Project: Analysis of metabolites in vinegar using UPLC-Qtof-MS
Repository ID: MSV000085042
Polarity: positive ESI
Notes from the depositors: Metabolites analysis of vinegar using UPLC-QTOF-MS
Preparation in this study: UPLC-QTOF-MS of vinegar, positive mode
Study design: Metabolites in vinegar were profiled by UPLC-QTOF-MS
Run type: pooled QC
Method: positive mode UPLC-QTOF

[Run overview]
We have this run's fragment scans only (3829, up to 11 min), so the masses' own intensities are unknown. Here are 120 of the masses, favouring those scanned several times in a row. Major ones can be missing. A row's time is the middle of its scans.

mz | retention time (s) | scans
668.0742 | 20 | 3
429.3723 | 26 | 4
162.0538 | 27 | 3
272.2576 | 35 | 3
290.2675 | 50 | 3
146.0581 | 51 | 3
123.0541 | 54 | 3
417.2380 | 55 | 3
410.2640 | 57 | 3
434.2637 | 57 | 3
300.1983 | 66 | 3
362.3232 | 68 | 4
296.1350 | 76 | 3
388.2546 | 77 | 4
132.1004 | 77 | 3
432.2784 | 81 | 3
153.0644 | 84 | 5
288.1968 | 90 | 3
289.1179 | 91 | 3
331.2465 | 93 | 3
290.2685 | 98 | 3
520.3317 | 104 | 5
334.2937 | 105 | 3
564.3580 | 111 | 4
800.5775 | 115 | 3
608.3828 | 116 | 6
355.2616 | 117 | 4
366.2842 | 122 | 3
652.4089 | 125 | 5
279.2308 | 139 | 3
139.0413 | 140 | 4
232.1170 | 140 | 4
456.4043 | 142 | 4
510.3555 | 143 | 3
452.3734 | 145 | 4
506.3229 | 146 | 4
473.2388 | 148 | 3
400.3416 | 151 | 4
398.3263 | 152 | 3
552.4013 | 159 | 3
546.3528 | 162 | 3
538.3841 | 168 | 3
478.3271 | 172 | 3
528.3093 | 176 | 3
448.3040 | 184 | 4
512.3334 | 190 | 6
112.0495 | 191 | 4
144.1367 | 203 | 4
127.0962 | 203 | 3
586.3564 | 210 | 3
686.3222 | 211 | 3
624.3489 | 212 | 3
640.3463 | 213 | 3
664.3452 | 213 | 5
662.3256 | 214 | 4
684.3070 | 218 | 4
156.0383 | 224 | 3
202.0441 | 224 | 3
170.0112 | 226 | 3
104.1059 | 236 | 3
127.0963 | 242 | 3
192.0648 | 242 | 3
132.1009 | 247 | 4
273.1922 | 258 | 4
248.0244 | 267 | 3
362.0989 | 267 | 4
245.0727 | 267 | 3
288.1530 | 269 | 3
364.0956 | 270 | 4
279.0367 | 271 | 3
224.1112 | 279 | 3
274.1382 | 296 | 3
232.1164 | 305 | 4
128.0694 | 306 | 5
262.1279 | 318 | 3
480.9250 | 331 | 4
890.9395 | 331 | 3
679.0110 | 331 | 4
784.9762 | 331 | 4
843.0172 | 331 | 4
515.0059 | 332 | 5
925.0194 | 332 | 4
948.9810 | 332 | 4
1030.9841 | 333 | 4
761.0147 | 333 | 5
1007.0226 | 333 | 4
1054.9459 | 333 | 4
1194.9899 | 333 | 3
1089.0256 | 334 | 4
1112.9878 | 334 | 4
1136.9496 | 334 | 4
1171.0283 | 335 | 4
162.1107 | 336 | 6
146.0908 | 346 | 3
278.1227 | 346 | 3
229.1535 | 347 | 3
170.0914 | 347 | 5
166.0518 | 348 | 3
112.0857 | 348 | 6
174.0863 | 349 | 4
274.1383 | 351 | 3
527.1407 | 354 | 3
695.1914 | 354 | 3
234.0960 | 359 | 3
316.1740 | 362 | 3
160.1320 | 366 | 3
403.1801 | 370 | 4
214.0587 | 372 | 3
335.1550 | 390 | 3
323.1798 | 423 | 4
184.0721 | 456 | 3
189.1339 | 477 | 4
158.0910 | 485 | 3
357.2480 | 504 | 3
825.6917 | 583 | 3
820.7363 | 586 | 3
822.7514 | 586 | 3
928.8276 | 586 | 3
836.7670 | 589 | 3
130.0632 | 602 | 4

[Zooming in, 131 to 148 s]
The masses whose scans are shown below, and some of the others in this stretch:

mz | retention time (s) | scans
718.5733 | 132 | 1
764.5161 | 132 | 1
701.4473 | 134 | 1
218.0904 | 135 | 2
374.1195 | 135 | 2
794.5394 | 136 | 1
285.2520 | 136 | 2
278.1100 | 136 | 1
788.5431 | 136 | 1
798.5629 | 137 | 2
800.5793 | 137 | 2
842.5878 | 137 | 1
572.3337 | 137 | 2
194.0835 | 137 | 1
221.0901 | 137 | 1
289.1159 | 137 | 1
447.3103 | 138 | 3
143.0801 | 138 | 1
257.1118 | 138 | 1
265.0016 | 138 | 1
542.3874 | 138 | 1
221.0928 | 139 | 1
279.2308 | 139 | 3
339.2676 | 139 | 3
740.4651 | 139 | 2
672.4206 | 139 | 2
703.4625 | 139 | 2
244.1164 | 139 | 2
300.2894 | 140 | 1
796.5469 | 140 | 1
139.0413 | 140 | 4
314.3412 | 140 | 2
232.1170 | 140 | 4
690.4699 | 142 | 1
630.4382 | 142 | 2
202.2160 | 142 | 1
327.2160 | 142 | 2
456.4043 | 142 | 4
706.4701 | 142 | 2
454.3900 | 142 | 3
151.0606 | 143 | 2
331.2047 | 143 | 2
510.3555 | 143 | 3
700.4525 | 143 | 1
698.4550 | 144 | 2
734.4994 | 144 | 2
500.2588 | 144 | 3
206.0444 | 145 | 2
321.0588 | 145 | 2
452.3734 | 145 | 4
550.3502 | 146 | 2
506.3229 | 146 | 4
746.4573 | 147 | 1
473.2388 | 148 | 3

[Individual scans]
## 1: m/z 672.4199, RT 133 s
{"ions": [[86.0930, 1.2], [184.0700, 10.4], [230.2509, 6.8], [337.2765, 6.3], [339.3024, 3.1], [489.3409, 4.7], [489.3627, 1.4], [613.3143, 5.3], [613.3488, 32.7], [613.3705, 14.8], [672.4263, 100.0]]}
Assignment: Likely the lipid PC 25:1;O (C33H64NO9P, [M+Na]+).
Peak formulas, by exact mass: 613.3488 C30H55NaO9P+ loss of C3H9N

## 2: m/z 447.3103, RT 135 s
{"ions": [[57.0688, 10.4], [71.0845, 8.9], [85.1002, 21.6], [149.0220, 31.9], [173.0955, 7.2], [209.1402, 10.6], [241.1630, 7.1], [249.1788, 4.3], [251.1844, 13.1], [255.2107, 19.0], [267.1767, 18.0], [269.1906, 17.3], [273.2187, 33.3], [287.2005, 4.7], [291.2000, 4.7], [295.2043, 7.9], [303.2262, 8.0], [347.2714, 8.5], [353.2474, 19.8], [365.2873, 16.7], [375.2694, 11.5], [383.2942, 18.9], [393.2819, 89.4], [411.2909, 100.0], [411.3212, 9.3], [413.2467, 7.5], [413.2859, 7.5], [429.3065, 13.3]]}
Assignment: Tentative composition C27H43O5+.
Peak formulas, by exact mass: 57.0688 C4H9+; 71.0845 C5H11+; 85.1002 C6H13+; 149.0220 C8H5O3+; 173.0955 C12H13O+; 251.1844 C12H27O5+ loss of C15H16; 255.2107 C19H27+ loss of C8H16O5; 269.1906 C19H25O+ loss of C8H18O4; 273.2187 C19H29O+ loss of C8H14O4; 287.2005 C19H27O2+ loss of C8H16O3; 347.2714 C26H35+; 353.2474 C24H33O2+; 375.2694 C27H35O+; 383.2942 C26H39O2+ loss of CH2O2 + H2O; 411.2909 C27H39O3+ loss of 2 H2O

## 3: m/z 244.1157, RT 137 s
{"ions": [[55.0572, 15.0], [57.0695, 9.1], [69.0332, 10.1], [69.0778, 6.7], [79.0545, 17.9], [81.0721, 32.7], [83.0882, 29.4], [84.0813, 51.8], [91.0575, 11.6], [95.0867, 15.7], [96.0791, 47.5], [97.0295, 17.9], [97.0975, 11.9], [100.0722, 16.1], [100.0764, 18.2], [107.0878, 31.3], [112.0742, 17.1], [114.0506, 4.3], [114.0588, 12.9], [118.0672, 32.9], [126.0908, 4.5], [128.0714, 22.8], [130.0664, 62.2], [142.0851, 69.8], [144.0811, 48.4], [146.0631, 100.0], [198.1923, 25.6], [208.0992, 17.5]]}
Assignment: Precursor loses C5H8O4 to 112.0742. Low-mass fragments fit 84.0813 C5H10N+, 79.0545 C6H7+, 57.0695 C4H9+. No formula scored well. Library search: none.

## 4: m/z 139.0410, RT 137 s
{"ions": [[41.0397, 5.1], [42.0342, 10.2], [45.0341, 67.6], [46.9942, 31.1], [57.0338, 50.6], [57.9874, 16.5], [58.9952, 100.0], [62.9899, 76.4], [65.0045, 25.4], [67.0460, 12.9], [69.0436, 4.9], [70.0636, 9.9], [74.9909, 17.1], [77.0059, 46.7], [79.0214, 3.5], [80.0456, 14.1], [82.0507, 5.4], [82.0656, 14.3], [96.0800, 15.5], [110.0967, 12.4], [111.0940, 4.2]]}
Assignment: Tentative composition C4H11O3S+.
Peak formulas, by exact mass: 41.0397 C3H5+; 45.0341 C2H5O+ loss of C2H6O2S; 46.9942 CH3S+ loss of C3H8O3; 57.0338 C3H5O+; 58.9952 C2H3S+; 62.9899 CH3OS+ loss of C3H8O2; 65.0045 CH5OS+ loss of C3H6O2; 74.9909 C2H3OS+; 77.0059 C2H5OS+ loss of C2H6O2

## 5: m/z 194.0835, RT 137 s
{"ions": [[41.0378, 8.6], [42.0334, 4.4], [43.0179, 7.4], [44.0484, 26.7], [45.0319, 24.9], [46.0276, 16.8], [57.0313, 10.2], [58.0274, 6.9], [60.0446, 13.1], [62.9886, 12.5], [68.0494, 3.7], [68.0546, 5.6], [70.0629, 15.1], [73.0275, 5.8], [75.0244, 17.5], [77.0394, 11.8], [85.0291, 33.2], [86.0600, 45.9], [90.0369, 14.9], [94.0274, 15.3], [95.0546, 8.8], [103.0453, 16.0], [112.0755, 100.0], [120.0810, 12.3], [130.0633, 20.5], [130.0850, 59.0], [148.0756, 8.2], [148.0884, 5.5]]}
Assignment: Ion C7H16NO3S+, likely [M+H]+ of C7H15NO3S; structure open.
Peak formulas, by exact mass: 41.0378 C3H5+ loss of C4H11NO3S; 42.0334 C2H4N+ loss of C5H12O3S; 43.0179 C2H3O+ loss of C5H13NO2S; 44.0484 C2H6N+ loss of C5H10O3S; 45.0319 C2H5O+ loss of C5H11NO2S; 46.0276 CH4NO+ loss of C6H12O2S; 58.0274 C2H4NO+ loss of C5H12O2S; 60.0446 C2H6NO+ loss of C5H10O2S; 62.9886 CH3OS+ loss of C6H13NO2; 73.0275 C3H5O2+ loss of C4H11NOS; 77.0394 C6H5+; 85.0291 C4H5O2+; 86.0600 C4H8NO+ loss of C3H8O2S; 90.0369 C3H8NS+ loss of C4H8O3; 94.0274 C5H4NO+; 112.0755 C6H10NO+; 130.0850 C6H12NO2+ loss of CH4OS

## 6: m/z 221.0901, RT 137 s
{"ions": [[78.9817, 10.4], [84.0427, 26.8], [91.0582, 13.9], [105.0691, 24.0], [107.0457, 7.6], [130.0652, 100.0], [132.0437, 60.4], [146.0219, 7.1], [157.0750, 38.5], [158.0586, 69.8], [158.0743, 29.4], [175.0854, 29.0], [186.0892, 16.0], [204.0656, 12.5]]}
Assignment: Ion C11H13N2O3+, likely [M+H]+ of C11H12N2O3; structure open.
Peak formulas, by exact mass: 84.0427 C4H6NO+ loss of C7H7NO2; 105.0691 C8H9+ loss of C3H4N2O3; 107.0457 C2H7N2O3+ loss of C9H6; 130.0652 C9H8N+ loss of C2H5NO3; 132.0437 C8H6NO+ loss of C3H7NO2; 157.0750 C10H9N2+ loss of CH2O2 + H2O; 158.0586 C10H8NO+ loss of CH5NO2; 175.0854 C10H11N2O+ loss of CH2O2; 204.0656 C11H10NO3+ loss of NH3
Chance of each structure for C11H12N2O3 [M+H]+: Oxindolylalanine, NC(CC1C(=O)Nc2ccccc21)C(=O)O (0.47); O=C(O)C1CC2c3ccccc3NOC2N1 (0.07); O=C(O)C1CC2(O)c3ccccc3NC2N1 (0.04); O=C(O)C1NC2Nc3ccccc3C2C1O (0.04); none of these (0.38)

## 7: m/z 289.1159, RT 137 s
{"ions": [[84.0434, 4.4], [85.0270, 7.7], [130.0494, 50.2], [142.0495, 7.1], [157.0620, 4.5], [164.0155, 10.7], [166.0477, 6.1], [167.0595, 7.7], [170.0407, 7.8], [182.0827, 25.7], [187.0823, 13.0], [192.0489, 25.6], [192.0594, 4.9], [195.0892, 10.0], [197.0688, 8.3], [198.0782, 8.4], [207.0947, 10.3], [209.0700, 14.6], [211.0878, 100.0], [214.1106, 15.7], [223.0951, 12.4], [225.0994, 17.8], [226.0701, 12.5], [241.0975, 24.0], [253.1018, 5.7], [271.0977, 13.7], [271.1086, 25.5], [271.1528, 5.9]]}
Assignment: Tentative composition C15H17N2O4+.
Peak formulas, by exact mass: 84.0434 C4H6NO+; 85.0270 C4H5O2+; 130.0494 C5H8NO3+ loss of C10H9NO; 142.0495 C6H8NO3+ loss of C9H9NO; 157.0620 C6H9N2O3+ loss of C9H8O; 166.0477 C8H8NO3+ loss of C7H9NO; 167.0595 C11H7N2+ loss of C4H10O4; 195.0892 C13H11N2+ loss of C2H6O4; 197.0688 C12H9N2O+ loss of C3H8O3; 209.0700 C13H9N2O+; 211.0878 C13H11N2O+ loss of C2H6O3; 223.0951 C12H15O4+ loss of C3H2N2; 225.0994 C14H13N2O+ loss of CH2O2 + H2O; 241.0975 C14H13N2O2+ loss of CH4O2; 271.1086 C15H15N2O3+ loss of H2O
Chance of each structure for C15H16N2O4 [M+H]+: Apaziquone, Cn1c(C=CCO)c(CO)c2c1C(=O)C=C(N1CC1)C2=O (0.07); OCC1OC(c2cccc(-c3ccccn3)n2)C(O)C1O (0.04); none of these (0.89)

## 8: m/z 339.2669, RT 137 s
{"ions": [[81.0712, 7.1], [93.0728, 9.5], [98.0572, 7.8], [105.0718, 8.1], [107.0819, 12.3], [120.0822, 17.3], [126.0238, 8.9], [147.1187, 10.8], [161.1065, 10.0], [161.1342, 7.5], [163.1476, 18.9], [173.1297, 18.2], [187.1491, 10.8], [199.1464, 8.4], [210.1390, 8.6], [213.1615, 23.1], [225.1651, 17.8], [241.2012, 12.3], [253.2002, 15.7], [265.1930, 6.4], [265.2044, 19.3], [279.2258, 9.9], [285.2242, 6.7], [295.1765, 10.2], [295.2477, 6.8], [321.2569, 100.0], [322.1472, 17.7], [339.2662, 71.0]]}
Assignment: Precursor loses H2O to 321.2569. Formula candidates: C24H35O+ 0.93. Under C24H35O+: peaks explained: 321.2569 C24H33+, 265.1930 C20H25+, 225.1651 C17H21+, 213.1615 C16H21+, 199.1464 C15H19+, 187.1491 C14H19+, 173.1297 C13H17+, 163.1476 C12H19+, 81.0712 C6H9+. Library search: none.

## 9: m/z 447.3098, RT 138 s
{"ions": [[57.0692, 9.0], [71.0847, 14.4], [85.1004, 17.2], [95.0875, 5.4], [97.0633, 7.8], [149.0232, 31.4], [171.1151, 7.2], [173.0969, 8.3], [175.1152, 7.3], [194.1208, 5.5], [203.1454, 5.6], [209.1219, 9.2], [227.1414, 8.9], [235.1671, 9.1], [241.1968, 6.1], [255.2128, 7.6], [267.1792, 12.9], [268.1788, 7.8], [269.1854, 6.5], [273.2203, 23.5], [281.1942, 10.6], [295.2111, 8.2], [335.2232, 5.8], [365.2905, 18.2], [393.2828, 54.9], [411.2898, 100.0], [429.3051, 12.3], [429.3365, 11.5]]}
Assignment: Tentative composition C27H43O5+.
Peak formulas, by exact mass: 57.0692 C4H9+; 71.0847 C5H11+; 85.1004 C6H13+; 97.0633 C6H9O+; 149.0232 C8H5O3+; 171.1151 C13H15+; 173.0969 C12H13O+; 227.1414 C16H19O+; 235.1671 C15H23O2+; 241.1968 C18H25+; 273.2203 C19H29O+ loss of C8H14O4; 335.2232 C20H31O4+ loss of C7H12O; 411.2898 C27H39O3+ loss of 2 H2O

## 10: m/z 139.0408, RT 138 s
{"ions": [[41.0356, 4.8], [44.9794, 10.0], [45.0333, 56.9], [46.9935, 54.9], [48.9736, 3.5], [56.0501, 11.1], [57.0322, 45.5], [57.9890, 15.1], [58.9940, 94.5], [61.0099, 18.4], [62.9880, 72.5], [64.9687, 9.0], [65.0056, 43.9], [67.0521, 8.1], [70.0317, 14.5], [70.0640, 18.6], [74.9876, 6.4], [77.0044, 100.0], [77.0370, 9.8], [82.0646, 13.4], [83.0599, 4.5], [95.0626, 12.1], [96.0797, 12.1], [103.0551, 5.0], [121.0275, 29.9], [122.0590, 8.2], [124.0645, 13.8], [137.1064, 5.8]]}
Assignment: Low-mass fragments fit 45.0333 C2H5O+. No formula scored well. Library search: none.

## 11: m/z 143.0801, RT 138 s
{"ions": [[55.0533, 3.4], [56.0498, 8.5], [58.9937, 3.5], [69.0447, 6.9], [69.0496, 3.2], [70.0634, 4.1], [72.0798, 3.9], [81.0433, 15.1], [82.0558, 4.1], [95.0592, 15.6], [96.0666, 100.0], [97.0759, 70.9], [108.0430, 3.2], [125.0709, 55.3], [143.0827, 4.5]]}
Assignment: Tentative composition C6H11N2O2+.
Peak formulas, by exact mass: 56.0498 C3H6N+ loss of C3H5NO2; 69.0447 C3H5N2+ loss of C3H6O2; 70.0634 C4H8N+ loss of C2H3NO2; 81.0433 C4H5N2+ loss of C2H6O2; 95.0592 C5H7N2+ loss of CH4O2; 97.0759 C5H9N2+ loss of CH2O2; 125.0709 C6H9N2O+ loss of H2O; 143.0827 precursor

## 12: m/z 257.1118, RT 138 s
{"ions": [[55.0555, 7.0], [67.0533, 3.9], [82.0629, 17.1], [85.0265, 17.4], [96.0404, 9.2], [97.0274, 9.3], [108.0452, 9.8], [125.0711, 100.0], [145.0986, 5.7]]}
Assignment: Precursor loses C5H8O4 to 125.0711. Formula candidates: C11H17N2O5+ 0.65. The first would be C11H16N2O5 as [M+H]+. Under C11H17N2O5+: assigned ions: 125.0711 C6H9N2O+, 108.0452 C6H6NO+, 97.0274 C5H5O2+, 85.0265 C4H5O2+, 82.0629 C5H8N+, 55.0555 C4H7+. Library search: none.

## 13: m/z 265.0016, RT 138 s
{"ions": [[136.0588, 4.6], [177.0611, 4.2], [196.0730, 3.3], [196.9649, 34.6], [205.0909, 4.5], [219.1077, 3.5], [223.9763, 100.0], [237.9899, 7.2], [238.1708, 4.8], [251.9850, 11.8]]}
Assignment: Formula candidates: C11H7Cl2N4+ 0.10. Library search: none.

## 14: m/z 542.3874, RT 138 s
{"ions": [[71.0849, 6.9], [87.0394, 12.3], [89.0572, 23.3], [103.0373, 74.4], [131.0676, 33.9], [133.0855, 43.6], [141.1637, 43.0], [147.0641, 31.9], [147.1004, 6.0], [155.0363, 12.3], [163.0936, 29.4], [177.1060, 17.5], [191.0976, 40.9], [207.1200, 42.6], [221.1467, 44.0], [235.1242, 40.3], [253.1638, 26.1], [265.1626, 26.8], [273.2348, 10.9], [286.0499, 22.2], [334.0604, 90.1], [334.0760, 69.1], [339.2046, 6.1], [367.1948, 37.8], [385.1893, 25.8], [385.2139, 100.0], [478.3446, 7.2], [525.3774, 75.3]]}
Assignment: Low-mass fragments fit 141.1637 C10H21+, 103.0373 C4H7O3+, 71.0849 C5H11+. No formula scored well. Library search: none.

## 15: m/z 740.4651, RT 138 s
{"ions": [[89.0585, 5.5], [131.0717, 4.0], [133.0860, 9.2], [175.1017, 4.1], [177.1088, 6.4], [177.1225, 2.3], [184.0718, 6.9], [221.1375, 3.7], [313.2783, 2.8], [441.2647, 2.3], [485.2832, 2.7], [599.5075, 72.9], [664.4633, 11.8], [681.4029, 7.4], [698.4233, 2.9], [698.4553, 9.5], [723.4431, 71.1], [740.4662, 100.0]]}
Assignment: Precursor loses NH3 to 723.4431, C2H2O to 698.4553. Low-mass fragments fit 89.0585 C4H9O2+. No formula scored well. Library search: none.

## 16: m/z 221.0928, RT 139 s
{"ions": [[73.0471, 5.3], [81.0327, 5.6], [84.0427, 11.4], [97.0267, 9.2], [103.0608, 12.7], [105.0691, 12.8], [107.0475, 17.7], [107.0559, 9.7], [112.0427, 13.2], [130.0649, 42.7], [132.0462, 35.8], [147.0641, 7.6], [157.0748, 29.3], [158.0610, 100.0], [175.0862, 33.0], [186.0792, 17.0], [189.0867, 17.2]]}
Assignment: Ion C11H13N2O3+, likely [M+H]+ of C11H12N2O3; structure open.
Peak formulas, by exact mass: 81.0327 C5H5O+ loss of C6H8N2O2; 84.0427 C4H6NO+ loss of C7H7NO2; 97.0267 C5H5O2+ loss of C6H8N2O; 105.0691 C8H9+ loss of C3H4N2O3; 107.0475 C7H7O+ loss of C4H6N2O2; 130.0649 C9H8N+ loss of C2H5NO3; 157.0748 C10H9N2+ loss of CH2O2 + H2O; 158.0610 C10H8NO+ loss of CH5NO2; 175.0862 C10H11N2O+ loss of CH2O2
Chance of each structure for C11H12N2O3 [M+H]+: Oxindolylalanine, NC(CC1C(=O)Nc2ccccc21)C(=O)O (0.47); O=C(O)C1CC2c3ccccc3NOC2N1 (0.07); O=C(O)C1CC2(O)c3ccccc3NC2N1 (0.04); O=C(O)C1NC2Nc3ccccc3C2C1O (0.04); none of these (0.38)

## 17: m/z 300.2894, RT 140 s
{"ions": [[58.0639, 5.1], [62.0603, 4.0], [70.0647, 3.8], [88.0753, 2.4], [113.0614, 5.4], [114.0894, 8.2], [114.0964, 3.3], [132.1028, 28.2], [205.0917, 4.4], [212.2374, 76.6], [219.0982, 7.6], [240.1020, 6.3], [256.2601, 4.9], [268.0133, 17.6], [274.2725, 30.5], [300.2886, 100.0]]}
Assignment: Tentative composition C18H38NO2+.
Peak formulas, by exact mass: 58.0639 C3H8N+; 62.0603 C2H8NO+; 70.0647 C4H8N+; 114.0894 C6H12NO+ loss of C12H26O; 132.1028 C6H14NO2+ loss of C12H24; 212.2374 C14H30N+ loss of C4H8O2; 256.2601 C16H34NO+ loss of C2H4O; 274.2725 C16H36NO2+ loss of C2H2; 300.2886 precursor

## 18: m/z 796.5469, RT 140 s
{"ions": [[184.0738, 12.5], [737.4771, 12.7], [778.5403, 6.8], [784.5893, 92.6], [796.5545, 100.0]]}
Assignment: Tentative composition C44H79NO9P+.

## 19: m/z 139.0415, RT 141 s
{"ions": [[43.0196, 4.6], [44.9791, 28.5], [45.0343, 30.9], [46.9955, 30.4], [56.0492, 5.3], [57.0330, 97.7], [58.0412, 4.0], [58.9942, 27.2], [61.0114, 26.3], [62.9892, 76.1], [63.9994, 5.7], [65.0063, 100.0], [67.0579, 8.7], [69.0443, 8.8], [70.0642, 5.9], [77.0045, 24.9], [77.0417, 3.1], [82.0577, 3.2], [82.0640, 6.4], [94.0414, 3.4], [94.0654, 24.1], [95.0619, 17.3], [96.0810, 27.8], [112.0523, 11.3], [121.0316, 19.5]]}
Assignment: Ion C4H11O3S+, likely [M+H]+ of C4H10O3S; structure open.
Peak formulas, by exact mass: 44.9791 CHS+; 45.0343 C2H5O+ loss of C2H6O2S; 46.9955 CH3S+ loss of C3H8O3; 57.0330 C3H5O+; 58.9942 C2H3S+; 61.0114 C2H5S+ loss of C2H6O3; 62.9892 CH3OS+ loss of C3H8O2; 65.0063 CH5OS+ loss of C3H6O2; 77.0045 C2H5OS+ loss of C2H6O2; 121.0316 C4H9O2S+ loss of H2O
Chance of each structure for C4H10O3S [M+H]+: 3-methylsulfinylpropane-1,2-diol, CS(=O)CC(O)CO (in silico) (0.08); CC(O)C(O)[S+](C)[O-] (in silico) (0.05); none of these (0.87)

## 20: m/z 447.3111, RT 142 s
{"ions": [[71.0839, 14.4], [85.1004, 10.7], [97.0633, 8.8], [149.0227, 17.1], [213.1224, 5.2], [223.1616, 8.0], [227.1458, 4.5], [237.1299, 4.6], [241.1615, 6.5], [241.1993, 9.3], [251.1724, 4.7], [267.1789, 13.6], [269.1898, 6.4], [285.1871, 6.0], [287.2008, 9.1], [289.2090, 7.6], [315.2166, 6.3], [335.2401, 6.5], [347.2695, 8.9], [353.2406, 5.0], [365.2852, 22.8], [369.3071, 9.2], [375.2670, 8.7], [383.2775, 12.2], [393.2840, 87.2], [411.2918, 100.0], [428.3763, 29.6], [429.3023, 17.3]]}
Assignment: Precursor loses H2O to 429.3023, 2 H2O to 411.2918. Low-mass fragments fit 85.1004 C6H13+, 71.0839 C5H11+. No formula scored well. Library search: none.

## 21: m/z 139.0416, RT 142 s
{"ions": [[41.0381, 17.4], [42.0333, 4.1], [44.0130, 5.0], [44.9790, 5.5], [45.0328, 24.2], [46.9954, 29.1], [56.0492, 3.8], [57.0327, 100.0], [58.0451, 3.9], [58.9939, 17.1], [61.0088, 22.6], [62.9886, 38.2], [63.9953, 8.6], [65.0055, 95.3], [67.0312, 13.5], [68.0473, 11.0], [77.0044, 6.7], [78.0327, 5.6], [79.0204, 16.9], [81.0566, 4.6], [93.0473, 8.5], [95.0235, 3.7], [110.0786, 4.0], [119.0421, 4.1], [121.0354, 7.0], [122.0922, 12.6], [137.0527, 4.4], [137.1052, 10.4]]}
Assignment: Ion C4H11O3S+, likely [M+H]+ of C4H10O3S; structure open.
Peak formulas, by exact mass: 41.0381 C3H5+; 44.9790 CHS+; 45.0328 C2H5O+ loss of C2H6O2S; 46.9954 CH3S+ loss of C3H8O3; 57.0327 C3H5O+; 58.9939 C2H3S+; 61.0088 C2H5S+ loss of C2H6O3; 62.9886 CH3OS+ loss of C3H8O2; 65.0055 CH5OS+ loss of C3H6O2; 77.0044 C2H5OS+ loss of C2H6O2; 79.0204 C2H7OS+ loss of C2H4O2
Chance of each structure for C4H10O3S [M+H]+: 3-methylsulfinylpropane-1,2-diol, CS(=O)CC(O)CO (in silico) (0.08); CC(O)C(O)[S+](C)[O-] (in silico) (0.05); none of these (0.87)

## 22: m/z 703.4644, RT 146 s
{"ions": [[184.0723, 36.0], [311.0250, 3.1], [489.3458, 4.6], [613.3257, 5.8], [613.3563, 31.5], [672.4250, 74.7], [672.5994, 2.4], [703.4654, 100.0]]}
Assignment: Tentatively the lipid PS O-31:3 (C37H68NO9P, [M+H]+). The selected precursor is its M+1 isotope peak.

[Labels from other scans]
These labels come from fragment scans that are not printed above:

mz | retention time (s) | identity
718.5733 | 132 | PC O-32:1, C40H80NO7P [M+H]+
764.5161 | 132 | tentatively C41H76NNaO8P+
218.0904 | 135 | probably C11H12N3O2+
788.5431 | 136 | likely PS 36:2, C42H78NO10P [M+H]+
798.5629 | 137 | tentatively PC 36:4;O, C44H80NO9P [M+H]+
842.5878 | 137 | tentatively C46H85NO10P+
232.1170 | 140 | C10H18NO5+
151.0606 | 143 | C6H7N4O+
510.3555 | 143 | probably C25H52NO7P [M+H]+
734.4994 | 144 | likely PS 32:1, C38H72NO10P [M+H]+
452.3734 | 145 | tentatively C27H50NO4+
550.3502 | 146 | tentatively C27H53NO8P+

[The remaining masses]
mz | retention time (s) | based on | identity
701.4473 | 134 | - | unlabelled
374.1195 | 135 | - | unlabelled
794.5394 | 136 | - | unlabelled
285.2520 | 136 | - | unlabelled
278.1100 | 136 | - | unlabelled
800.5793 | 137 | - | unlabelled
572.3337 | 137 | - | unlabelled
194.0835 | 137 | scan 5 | probably C7H15NO3S [M+H]+
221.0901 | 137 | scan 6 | probably C11H12N2O3 [M+H]+
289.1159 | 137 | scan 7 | tentatively C15H17N2O4+
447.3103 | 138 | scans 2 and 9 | tentatively C27H43O5+
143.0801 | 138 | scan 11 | tentatively C6H11N2O2+
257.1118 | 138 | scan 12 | unlabelled
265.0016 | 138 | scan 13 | unlabelled
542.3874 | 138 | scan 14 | unlabelled
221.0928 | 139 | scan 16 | probably C11H12N2O3 [M+H]+
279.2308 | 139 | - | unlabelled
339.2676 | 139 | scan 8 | unlabelled
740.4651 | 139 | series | probably an ethoxylated polymer, one of a series with steps of C2H4O
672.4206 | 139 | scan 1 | likely PC 25:1;O, C33H64NO9P [M+Na]+
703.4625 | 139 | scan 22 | perhaps an isotope peak of C37H69NO9P+
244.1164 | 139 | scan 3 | unlabelled
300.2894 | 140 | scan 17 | tentatively C18H38NO2+
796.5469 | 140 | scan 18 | tentatively C44H79NO9P+
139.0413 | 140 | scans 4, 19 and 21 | probably C4H10O3S [M+H]+
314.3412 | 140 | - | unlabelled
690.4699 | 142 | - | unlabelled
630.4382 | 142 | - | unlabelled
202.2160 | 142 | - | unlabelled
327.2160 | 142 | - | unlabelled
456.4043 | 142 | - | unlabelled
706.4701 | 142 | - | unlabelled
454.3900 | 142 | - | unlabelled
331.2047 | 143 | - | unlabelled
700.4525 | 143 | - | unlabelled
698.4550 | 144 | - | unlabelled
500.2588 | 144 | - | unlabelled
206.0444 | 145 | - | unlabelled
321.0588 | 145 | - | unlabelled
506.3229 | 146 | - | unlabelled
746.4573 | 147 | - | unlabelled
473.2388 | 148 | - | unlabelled